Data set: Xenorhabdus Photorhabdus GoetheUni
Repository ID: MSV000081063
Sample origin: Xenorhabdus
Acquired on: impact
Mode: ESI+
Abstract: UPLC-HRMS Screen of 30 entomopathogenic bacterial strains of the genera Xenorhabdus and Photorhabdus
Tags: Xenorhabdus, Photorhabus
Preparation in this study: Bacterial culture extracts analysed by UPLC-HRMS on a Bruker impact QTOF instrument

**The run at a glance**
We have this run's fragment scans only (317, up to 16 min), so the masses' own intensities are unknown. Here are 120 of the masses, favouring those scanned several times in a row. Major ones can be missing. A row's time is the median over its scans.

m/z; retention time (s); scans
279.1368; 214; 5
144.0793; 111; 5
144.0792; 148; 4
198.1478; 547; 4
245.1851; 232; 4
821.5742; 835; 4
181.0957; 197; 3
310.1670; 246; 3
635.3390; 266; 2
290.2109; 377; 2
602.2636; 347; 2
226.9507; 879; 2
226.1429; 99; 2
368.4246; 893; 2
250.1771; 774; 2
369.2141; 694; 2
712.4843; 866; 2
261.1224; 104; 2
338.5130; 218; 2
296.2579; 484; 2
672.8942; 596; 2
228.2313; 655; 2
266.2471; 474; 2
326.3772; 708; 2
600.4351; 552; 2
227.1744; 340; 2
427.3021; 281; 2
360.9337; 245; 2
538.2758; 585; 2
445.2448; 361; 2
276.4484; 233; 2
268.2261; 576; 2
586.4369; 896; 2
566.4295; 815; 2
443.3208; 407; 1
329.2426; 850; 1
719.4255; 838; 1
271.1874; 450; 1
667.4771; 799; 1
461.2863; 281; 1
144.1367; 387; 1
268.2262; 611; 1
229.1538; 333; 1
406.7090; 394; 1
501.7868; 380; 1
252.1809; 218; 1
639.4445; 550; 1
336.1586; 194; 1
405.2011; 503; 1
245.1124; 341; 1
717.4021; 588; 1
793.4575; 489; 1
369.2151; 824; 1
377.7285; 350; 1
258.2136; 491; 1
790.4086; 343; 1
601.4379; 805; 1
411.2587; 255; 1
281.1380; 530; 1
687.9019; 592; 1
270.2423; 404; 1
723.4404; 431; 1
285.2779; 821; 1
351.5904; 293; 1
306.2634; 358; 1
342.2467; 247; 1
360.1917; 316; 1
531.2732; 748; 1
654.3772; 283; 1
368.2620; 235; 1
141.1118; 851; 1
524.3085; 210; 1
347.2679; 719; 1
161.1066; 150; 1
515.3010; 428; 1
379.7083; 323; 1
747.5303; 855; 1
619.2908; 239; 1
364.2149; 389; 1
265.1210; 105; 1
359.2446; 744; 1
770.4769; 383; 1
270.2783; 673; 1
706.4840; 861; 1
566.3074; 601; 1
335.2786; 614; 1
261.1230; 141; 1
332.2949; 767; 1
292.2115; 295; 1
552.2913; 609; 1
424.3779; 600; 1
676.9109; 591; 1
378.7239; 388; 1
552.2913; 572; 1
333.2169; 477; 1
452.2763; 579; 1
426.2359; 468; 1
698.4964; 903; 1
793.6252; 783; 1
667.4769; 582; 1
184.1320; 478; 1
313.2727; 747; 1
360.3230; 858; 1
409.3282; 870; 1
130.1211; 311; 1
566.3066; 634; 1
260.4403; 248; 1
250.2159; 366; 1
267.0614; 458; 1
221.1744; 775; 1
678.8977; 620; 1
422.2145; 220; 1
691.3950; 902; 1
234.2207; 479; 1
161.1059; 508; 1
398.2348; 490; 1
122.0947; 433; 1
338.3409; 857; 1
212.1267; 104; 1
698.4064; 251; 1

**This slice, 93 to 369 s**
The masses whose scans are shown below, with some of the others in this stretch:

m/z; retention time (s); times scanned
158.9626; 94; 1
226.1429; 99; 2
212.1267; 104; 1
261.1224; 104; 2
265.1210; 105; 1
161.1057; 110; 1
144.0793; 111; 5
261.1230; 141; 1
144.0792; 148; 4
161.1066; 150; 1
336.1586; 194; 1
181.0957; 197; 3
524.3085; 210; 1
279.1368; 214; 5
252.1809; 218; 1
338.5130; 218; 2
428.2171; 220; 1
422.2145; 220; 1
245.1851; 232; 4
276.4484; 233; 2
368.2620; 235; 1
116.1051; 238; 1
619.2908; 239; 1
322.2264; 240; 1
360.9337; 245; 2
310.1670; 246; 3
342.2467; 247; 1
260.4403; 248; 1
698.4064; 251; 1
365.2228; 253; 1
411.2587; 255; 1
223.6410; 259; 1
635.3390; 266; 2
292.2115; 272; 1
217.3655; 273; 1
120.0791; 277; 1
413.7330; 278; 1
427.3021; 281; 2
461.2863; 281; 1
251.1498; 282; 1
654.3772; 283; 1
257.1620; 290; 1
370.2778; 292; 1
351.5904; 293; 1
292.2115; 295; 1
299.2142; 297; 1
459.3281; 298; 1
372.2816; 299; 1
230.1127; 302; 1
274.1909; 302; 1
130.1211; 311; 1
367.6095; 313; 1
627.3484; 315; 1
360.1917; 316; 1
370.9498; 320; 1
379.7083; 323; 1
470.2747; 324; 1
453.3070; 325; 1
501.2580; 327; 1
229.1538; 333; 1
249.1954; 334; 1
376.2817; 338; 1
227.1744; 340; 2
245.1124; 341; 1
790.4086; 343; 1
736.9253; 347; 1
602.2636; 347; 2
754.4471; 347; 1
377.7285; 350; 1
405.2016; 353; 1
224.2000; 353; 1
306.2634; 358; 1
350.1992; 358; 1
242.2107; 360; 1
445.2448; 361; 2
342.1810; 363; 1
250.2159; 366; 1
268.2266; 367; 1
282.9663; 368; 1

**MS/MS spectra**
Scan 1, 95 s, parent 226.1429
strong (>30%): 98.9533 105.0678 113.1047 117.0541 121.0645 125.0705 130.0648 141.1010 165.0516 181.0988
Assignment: Best ion formula, uncertain: C12H20NO3+. Some main peaks are unassigned, so the spectrum may be mixed.

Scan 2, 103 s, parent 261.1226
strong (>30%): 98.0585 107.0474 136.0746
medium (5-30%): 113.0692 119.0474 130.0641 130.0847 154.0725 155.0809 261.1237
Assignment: C14H16N2O3, [M+H]+: cyclo(tyrosyl-prolyl) or an isomer (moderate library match). O=C1C(Cc2ccc(O)cc2)N=C(O)C2CCCN12.
Fragment ions:
  261.1237: C14H17N2O3+ (precursor)
  155.0809: C7H11N2O2+
  136.0746: C8H10NO+
  119.0474: C8H7O+
  113.0692: C5H9N2O+
  107.0474: C7H7O+
  98.0585: C5H8NO+

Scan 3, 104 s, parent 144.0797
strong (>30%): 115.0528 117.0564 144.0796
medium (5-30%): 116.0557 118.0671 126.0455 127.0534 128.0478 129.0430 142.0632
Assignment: Ion formula C10H10N+; adduct and structure open. (p = 1.00). Class: Indoles and derivatives.
Fragment ions:
  144.0796: C10H10N+ (precursor)
  128.0478: C9H6N+ loss of CH4
  127.0534: C10H7+ loss of NH3
  115.0528: C9H7+ loss of CH3N

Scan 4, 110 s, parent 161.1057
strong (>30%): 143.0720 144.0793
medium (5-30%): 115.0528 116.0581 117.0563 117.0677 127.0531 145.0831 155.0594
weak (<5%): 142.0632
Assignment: [M+H]+ of C10H12N2, probably Tryptamine, NCCc1c[nH]c2ccccc12. This scan alone may not settle the call. (p = 0.73).
Structure candidates for C10H12N2 [M+H]+, most likely first:
  Tryptamine, NCCc1c[nH]c2ccccc12 (0.73)
  other (0.27)
Fragment ions:
  144.0793: C10H10N+ loss of NH3
  117.0677: C9H9+ loss of CH4N2
  115.0528: C9H7+ loss of CH6N2

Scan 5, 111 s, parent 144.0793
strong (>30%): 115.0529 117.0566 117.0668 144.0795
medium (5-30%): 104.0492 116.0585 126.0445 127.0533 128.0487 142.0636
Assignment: Elutes with scan 4, and the two masses fit one molecule, C10H12N2, as [M+H]+ there and [M+H-NH3]+ here. So this ion is probably C10H10N+.
Fragment ions:
  144.0795: C10H10N+ (precursor)
  128.0487: C9H6N+ loss of CH4
  127.0533: C10H7+ loss of NH3
  115.0529: C9H7+ loss of CH3N
  104.0492: C7H6N+ loss of C3H4

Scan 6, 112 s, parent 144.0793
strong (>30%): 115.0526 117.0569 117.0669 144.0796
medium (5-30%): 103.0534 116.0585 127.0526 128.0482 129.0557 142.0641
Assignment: Comes out with scan 4, and together they fit one molecule, C10H12N2, as [M+H]+ there and [M+H-NH3]+ here. That would make the ion C10H10N+.
Fragment ions:
  144.0796: C10H10N+ (precursor)
  128.0482: C9H6N+ loss of CH4
  127.0526: C10H7+ loss of NH3
  117.0669: C9H9+ loss of HCN
  115.0526: C9H7+ loss of CH3N
  103.0534: C8H7+ loss of C2H3N

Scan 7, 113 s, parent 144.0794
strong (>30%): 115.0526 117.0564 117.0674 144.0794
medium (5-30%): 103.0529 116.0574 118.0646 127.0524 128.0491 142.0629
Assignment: Comes out with scan 4, and together they fit one molecule, C10H12N2, as [M+H]+ there and [M+H-NH3]+ here. So this ion is probably C10H10N+.
Fragment ions:
  144.0794: C10H10N+ (precursor)
  128.0491: C9H6N+ loss of CH4
  127.0524: C10H7+ loss of NH3
  118.0646: C8H8N+ loss of C2H2
  117.0674: C9H9+ loss of HCN
  115.0526: C9H7+ loss of CH3N
  103.0529: C8H7+ loss of C2H3N

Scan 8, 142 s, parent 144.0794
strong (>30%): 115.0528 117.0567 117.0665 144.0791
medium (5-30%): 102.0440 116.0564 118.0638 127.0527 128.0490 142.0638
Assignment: Ion formula C10H10N+; adduct and structure open. (p = 0.98). Class: Indoles and derivatives.
Fragment ions:
  144.0791: C10H10N+ (precursor)
  128.0490: C9H6N+ loss of CH4
  127.0527: C10H7+ loss of NH3
  118.0638: C8H8N+ loss of C2H2
  115.0528: C9H7+ loss of CH3N

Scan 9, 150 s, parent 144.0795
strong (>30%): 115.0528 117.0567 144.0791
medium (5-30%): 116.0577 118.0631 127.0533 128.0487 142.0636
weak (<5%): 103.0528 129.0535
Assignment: Ion formula C10H10N+; adduct and structure open. (p = 1.00).
Fragment ions:
  144.0791: C10H10N+ (precursor)
  128.0487: C9H6N+ loss of CH4
  127.0533: C10H7+ loss of NH3
  118.0631: C8H8N+ loss of C2H2
  115.0528: C9H7+ loss of CH3N

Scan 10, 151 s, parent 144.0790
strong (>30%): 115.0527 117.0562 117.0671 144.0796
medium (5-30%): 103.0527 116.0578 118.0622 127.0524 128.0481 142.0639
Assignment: Ion formula C10H10N+; adduct and structure open. (p = 0.98). Class: Indoles and derivatives.
Fragment ions:
  144.0796: C10H10N+ (precursor)
  128.0481: C9H6N+ loss of CH4
  127.0524: C10H7+ loss of NH3
  117.0671: C9H9+ loss of HCN
  115.0527: C9H7+ loss of CH3N
  103.0527: C8H7+ loss of C2H3N

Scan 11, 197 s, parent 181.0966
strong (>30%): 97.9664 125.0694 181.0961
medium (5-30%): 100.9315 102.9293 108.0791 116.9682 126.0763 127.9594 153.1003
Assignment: Best ion formula, uncertain: C9H13N2O2+. (p = 0.60).
Fragment ions:
  181.0961: C9H13N2O2+ (precursor)
  153.1003: C8H13N2O+ loss of CO
  125.0694: C6H9N2O+ loss of C3H4O
  108.0791: C7H10N+ loss of C2H3NO2

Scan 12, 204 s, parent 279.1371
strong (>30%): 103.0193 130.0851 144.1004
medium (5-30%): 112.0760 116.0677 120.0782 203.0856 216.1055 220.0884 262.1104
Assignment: Best ion formula, uncertain: C11H23N2O4S+. This scan alone may not settle the call. (p = 0.73).
Fragment ions:
  262.1104: C11H20NO4S+ loss of NH3
  216.1055: C10H18NO2S+ loss of CH5NO2
  144.1004: C7H14NO2+
  130.0851: C6H12NO2+
  120.0782: C8H10N+
  116.0677: C5H10NO2+
  112.0760: C6H10NO+
  103.0193: C4H7OS+

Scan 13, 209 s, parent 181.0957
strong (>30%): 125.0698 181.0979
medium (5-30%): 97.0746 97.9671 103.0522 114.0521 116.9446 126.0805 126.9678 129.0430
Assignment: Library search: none. Formula candidates: C9H13N2O2+, score 0.33.

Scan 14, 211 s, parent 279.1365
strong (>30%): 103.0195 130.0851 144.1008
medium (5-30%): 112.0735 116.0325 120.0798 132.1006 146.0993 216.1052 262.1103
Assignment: Best ion formula, uncertain: C11H23N2O4S+. This scan alone may not settle the call. (p = 0.72).
Fragment ions:
  262.1103: C11H20NO4S+ loss of NH3
  216.1052: C10H18NO2S+ loss of CH5NO2
  146.0993: C7H16NS+
  144.1008: C7H14NO2+
  132.1006: C6H14NO2+
  130.0851: C6H12NO2+
  120.0798: C8H10N+
  116.0325: C4H6NO3+
  112.0735: C6H10NO+
  103.0195: C4H7OS+

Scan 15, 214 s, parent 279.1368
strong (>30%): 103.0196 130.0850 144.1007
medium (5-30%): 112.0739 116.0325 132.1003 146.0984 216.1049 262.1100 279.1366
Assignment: Best ion formula, uncertain: C11H23N2O4S+. This scan alone may not settle the call. (p = 0.68).
Fragment ions:
  279.1366: C11H23N2O4S+ (precursor)
  262.1100: C11H20NO4S+ loss of NH3
  216.1049: C10H18NO2S+ loss of CH5NO2
  146.0984: C7H16NS+
  144.1007: C7H14NO2+
  132.1003: C6H14NO2+
  130.0850: C6H12NO2+
  116.0325: C4H6NO3+
  112.0739: C6H10NO+
  103.0196: C4H7OS+

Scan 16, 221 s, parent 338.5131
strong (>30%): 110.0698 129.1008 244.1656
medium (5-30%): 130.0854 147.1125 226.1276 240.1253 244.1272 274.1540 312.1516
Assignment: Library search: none. No confident formula.

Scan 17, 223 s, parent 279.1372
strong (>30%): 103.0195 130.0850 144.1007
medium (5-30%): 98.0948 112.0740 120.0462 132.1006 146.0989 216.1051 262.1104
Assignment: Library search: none. Formula candidates: C11H23N2O4S+, score 0.60. If right, neutral C11H22N2O4S, [M+H]+. If C11H23N2O4S+: fragments: 262.1104 C11H20NO4S+, 216.1051 C10H18NO2S+, 146.0989 C7H16NS+, 144.1007 C7H14NO2+, 132.1006 C6H14NO2+, 130.0850 C6H12NO2+, 120.0462 C4H10NOS+, 112.0740 C6H10NO+, 103.0195 C4H7OS+, 98.0948 C6H12N+. Neutral losses: NH3 to 262.1104.

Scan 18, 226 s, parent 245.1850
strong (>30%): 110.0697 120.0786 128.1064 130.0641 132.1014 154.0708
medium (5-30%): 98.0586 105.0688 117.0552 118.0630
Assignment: Ion C12H25N2O3+, likely [M+H]+ of C12H24N2O3; structure open. (p = 0.93).
Fragment ions:
  132.1014: C6H14NO2+
  130.0641: C9H8N+
  128.1064: C7H14NO+
  120.0786: C8H10N+
  118.0630: C8H8N+
  117.0552: C5H9O3+
  105.0688: C8H9+
  98.0586: C5H8NO+

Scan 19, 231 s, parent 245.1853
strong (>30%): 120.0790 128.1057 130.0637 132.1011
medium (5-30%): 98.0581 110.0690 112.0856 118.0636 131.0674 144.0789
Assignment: Ion C12H25N2O3+, likely [M+H]+ of C12H24N2O3; structure open. (p = 0.95).
Fragment ions:
  132.1011: C6H14NO2+
  130.0637: C9H8N+
  128.1057: C7H14NO+
  120.0790: C8H10N+
  118.0636: C8H8N+
  98.0581: C5H8NO+

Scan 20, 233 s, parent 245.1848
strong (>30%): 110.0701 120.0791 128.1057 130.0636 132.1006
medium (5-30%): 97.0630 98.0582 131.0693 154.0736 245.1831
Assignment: Ion C12H25N2O3+, likely [M+H]+ of C12H24N2O3; structure open. (p = 0.96).
Fragment ions:
  245.1831: C12H25N2O3+ (precursor)
  132.1006: C6H14NO2+
  130.0636: C9H8N+
  128.1057: C7H14NO+
  120.0791: C8H10N+
  98.0582: C5H8NO+
  97.0630: C6H9O+

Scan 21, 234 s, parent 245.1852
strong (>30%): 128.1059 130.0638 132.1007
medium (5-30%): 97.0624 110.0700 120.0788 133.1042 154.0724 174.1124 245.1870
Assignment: Ion C12H25N2O3+, likely [M+H]+ of C12H24N2O3; structure open. (p = 0.98).
Fragment ions:
  174.1124: C8H16NO3+ loss of C4H9N
  132.1007: C6H14NO2+
  130.0638: C9H8N+
  128.1059: C7H14NO+
  120.0788: C8H10N+
  97.0624: C6H9O+

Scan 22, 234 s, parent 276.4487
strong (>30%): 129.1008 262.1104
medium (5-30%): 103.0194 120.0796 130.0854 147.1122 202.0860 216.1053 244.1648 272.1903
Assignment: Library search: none. No confident formula.

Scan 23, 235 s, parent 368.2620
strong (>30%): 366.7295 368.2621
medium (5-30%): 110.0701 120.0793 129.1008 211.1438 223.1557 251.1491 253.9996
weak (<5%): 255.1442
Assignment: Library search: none. No confident formula.

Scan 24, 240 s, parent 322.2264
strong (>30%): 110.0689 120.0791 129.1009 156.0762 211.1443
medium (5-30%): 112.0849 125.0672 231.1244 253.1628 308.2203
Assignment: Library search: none. No confident formula.

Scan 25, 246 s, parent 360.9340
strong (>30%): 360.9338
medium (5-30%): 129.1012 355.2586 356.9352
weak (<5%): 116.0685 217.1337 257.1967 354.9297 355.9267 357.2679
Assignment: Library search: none. No confident formula. Small ions: 116.0685 C5H10NO2+.

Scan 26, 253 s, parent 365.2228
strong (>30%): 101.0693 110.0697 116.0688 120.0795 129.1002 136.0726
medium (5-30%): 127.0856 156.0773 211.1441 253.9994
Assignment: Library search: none. No confident formula. Small ions: 116.0688 C5H10NO2+, 101.0693 C4H9N2O+.

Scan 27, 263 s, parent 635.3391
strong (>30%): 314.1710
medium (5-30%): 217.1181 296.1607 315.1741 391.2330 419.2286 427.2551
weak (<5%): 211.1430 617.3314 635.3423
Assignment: Ion C30H47N6O9+, likely [M+H]+ of C30H46N6O9; structure open. (p = 0.92).
Structure candidates for C30H46N6O9 [M+H]+, most likely first:
  CC(C)CC(NC(=O)C1CCCN1C(=O)C1CCC(=O)N1)C(=O)N1CCCC1C(=O)N1CCCC1C(=O)NC(C(=O)O)C(C)O (in silico) (0.13)
  CCC(C)C(NC(=O)C1CCCN1C(=O)C1CCC(=O)N1)C(=O)N1CCCC1C(=O)N1CCCC1C(=O)NC(C(=O)O)C(C)O (in silico) (0.03)
  other (0.84)
Fragment ions:
  419.2286: C21H31N4O5+

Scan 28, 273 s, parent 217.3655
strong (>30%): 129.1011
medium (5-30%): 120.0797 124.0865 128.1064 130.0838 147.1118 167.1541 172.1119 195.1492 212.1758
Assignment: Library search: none. No confident formula.

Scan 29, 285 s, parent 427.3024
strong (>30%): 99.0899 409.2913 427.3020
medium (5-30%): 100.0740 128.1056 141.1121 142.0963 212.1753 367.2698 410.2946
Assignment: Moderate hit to leupeptin, CC(=O)NC(CC(C)C)C(=O)NC(CC(C)C)C(=O)NC(C=O)CCCN=C(N)N; C20H38N6O4 as [M+H]+. The formula is firmer than the structure.
Fragment ions:
  427.3020: C20H39N6O4+ (precursor)
  409.2913: C20H37N6O3+ loss of H2O
  367.2698: C19H35N4O3+ loss of CH4N2O
  142.0963: C6H12N3O+
  141.1121: C6H13N4+
  128.1056: C7H14NO+
  100.0740: C5H10NO+
  99.0899: C5H11N2+

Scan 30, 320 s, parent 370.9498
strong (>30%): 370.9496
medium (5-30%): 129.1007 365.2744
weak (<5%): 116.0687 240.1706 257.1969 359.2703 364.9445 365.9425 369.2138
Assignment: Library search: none. No confident formula. Small ions: 116.0687 C5H10NO2+.

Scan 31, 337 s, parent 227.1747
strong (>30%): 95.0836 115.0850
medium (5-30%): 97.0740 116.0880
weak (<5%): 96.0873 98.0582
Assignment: Ion C12H23N2O2+, likely [M+H]+ of C12H22N2O2; structure open. (p = 0.94).
Structure candidates for C12H22N2O2 [M+H]+, most likely first:
  CCC(C)CCC(=O)NC1CCCNC1=O (in silico) (0.13)
  CCCCCCC(=O)NC1CCCNC1=O (in silico) (0.03)
  other (0.84)
Fragment ions:
  115.0850: C5H11N2O+
  97.0740: C5H9N2+
  95.0836: C7H11+

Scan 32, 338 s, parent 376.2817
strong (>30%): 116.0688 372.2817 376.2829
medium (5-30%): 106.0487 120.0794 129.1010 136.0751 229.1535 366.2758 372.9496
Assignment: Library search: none. No confident formula. Small ions: 116.0688 C5H10NO2+, 106.0487 C3H8NO3+.

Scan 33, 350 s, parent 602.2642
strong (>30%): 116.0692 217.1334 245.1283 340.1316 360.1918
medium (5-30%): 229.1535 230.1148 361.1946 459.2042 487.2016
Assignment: Ion C29H40N5O7S+, likely [M+H]+ of C29H39N5O7S; structure open. (p = 0.96).
Structure candidates for C29H39N5O7S [M+H]+, most likely first:
  CSCCC(NC(=O)C1CCC(=O)N1)C(=O)N1CCCC1C(=O)NC(Cc1ccccc1)C(=O)N1CCCC1C(=O)O (in silico) (0.21)
  other (0.79)
Fragment ions:
  230.1148: C14H16NO2+
  229.1535: C11H21N2O3+
  116.0692: C5H10NO2+

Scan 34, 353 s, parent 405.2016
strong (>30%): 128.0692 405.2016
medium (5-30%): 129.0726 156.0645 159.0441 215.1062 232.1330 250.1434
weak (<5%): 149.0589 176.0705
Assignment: Ion C21H29N2O6+, likely [M+H]+ of C21H28N2O6; structure open. (p = 0.92). Class: Benzopyrans.
Structure candidates for C21H28N2O6 [M+H]+, most likely first:
  CC(C)CC(NC(=O)C(O)C(=O)C1CCCN1)C1Cc2cccc(O)c2C(=O)O1 (in silico) (0.14)
  other (0.86)
Fragment ions:
  405.2016: C21H29N2O6+ (precursor)
  250.1434: C14H20NO3+
  232.1330: C14H18NO2+
  215.1062: C14H15O2+
  159.0441: C10H7O2+
  156.0645: C7H10NO3+
  149.0589: C9H9O2+
  128.0692: C6H10NO2+

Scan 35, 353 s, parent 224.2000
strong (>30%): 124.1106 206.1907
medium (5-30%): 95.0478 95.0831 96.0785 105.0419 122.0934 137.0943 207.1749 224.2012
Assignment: Ion C14H26NO+, likely [M+H]+ of C14H25NO; structure open. (p = 0.92).
Fragment ions:
  224.2012: C14H26NO+ (precursor)
  206.1907: C14H24N+ loss of H2O
  137.0943: C9H13O+ loss of C5H13N
  124.1106: C8H14N+
  122.0934: C8H12N+
  96.0785: C6H10N+
  95.0831: C7H11+
  95.0478: C6H7O+

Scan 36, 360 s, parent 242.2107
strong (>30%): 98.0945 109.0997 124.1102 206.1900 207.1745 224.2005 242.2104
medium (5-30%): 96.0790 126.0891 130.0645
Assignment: Ion C14H28NO2+, likely [M+H]+ of C14H27NO2; structure open. (p = 0.94).
Fragment ions:
  242.2104: C14H28NO2+ (precursor)
  224.2005: C14H26NO+ loss of H2O
  207.1745: C14H23O+ loss of H2O + NH3
  206.1900: C14H24N+ loss of 2 H2O
  126.0891: C7H12NO+
  124.1102: C8H14N+
  109.0997: C8H13+
  98.0945: C6H12N+
  96.0790: C6H10N+

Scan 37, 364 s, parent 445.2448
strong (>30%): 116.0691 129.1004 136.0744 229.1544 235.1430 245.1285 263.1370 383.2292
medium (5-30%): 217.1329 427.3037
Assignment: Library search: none. No confident formula. Small ions: 116.0691 C5H10NO2+.

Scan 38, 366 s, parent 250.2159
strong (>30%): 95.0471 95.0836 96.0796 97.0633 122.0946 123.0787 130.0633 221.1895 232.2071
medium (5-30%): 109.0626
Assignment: Ion formula C16H28NO+; adduct and structure open. (p = 1.00).
Fragment ions:
  221.1895: C15H25O+ loss of CH3N
  123.0787: C8H11O+
  122.0946: C8H12N+
  109.0626: C7H9O+
  97.0633: C6H9O+
  96.0796: C6H10N+
  95.0836: C7H11+
  95.0471: C6H7O+

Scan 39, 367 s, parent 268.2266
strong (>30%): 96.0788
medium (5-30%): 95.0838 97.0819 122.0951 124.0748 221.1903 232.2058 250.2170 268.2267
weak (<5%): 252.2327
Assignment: Ion formula C16H30NO2+; adduct and structure open. (p = 1.00).
Fragment ions:
  268.2267: C16H30NO2+ (precursor)
  250.2170: C16H28NO+ loss of H2O
  232.2058: C16H26N+ loss of 2 H2O
  221.1903: C15H25O+ loss of CH5NO
  124.0748: C7H10NO+
  122.0951: C8H12N+
  96.0788: C6H10N+
  95.0838: C7H11+

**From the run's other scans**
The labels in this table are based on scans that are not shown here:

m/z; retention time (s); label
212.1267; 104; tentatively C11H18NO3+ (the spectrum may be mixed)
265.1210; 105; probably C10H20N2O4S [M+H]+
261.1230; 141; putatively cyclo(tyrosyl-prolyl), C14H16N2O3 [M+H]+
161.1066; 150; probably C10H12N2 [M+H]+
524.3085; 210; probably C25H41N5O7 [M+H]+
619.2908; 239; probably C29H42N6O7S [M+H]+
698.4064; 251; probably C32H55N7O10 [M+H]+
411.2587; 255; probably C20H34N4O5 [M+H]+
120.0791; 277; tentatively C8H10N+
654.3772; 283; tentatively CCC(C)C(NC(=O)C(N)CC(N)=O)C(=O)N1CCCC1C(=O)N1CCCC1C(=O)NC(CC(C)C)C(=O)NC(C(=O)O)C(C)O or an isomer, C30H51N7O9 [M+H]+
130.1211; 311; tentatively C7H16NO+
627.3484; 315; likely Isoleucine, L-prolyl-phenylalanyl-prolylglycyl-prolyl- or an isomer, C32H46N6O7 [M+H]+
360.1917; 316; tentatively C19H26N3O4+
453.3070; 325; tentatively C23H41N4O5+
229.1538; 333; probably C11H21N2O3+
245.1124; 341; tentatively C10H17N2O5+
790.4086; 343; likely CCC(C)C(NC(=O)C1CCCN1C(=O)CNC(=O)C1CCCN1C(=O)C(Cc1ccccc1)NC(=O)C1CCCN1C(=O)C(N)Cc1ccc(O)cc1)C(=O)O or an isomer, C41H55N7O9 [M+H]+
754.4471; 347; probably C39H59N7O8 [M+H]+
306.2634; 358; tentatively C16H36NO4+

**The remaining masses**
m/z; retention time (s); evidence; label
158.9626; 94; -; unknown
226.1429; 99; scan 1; tentatively C12H20NO3+ (the spectrum may be mixed)
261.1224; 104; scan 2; tentatively cyclo(tyrosyl-prolyl) or an isomer, C14H16N2O3 [M+H]+
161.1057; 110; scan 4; likely Tryptamine, C10H12N2 [M+H]+
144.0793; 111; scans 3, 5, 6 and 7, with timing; probably [M+H-NH3]+ of the molecule that gives 161.1057 (likely Tryptamine)
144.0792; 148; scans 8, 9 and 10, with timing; probably [M+H-NH3]+ of the molecule that gives 161.1066 (C10H12N2)
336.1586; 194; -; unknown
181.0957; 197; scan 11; tentatively C9H13N2O2+
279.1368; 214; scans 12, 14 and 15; tentatively C11H23N2O4S+
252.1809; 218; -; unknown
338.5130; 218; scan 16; unknown
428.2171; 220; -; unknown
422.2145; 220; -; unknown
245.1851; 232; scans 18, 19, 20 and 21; probably C12H24N2O3 [M+H]+
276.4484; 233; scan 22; unknown
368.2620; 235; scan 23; unknown
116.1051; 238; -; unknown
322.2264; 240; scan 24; unknown
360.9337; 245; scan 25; unknown
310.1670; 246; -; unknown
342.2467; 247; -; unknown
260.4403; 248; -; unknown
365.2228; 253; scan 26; unknown
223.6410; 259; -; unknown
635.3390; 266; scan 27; probably C30H46N6O9 [M+H]+
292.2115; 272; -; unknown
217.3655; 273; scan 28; unknown
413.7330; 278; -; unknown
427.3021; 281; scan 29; tentatively leupeptin or an isomer, C20H38N6O4 [M+H]+
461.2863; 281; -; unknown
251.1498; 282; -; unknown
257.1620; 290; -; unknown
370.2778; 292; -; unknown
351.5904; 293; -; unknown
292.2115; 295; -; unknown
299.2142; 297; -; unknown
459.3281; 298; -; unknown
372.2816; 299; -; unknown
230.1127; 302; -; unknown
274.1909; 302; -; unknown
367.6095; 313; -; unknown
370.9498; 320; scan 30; unknown
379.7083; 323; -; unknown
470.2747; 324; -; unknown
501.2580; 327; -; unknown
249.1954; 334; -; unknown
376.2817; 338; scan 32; unknown
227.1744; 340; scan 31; probably C12H22N2O2 [M+H]+
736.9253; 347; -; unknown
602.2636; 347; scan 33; probably C29H39N5O7S [M+H]+
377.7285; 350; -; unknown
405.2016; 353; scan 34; probably C21H28N2O6 [M+H]+
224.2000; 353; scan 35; probably C14H25NO [M+H]+
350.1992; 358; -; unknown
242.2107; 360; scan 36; probably C14H27NO2 [M+H]+
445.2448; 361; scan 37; unknown
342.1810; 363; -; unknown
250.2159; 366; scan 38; C16H28NO+
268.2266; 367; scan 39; C16H30NO2+
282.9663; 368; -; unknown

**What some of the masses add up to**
- At 110 s, 2 masses probably come from one molecule, likely Tryptamine (C10H12N2): 161.1057 [M+H]+ and 144.0793 [M+H-NH3]+.
- At 150 s, 2 masses probably come from one molecule, C10H12N2: 161.1066 [M+H]+ and 144.0792 [M+H-NH3]+.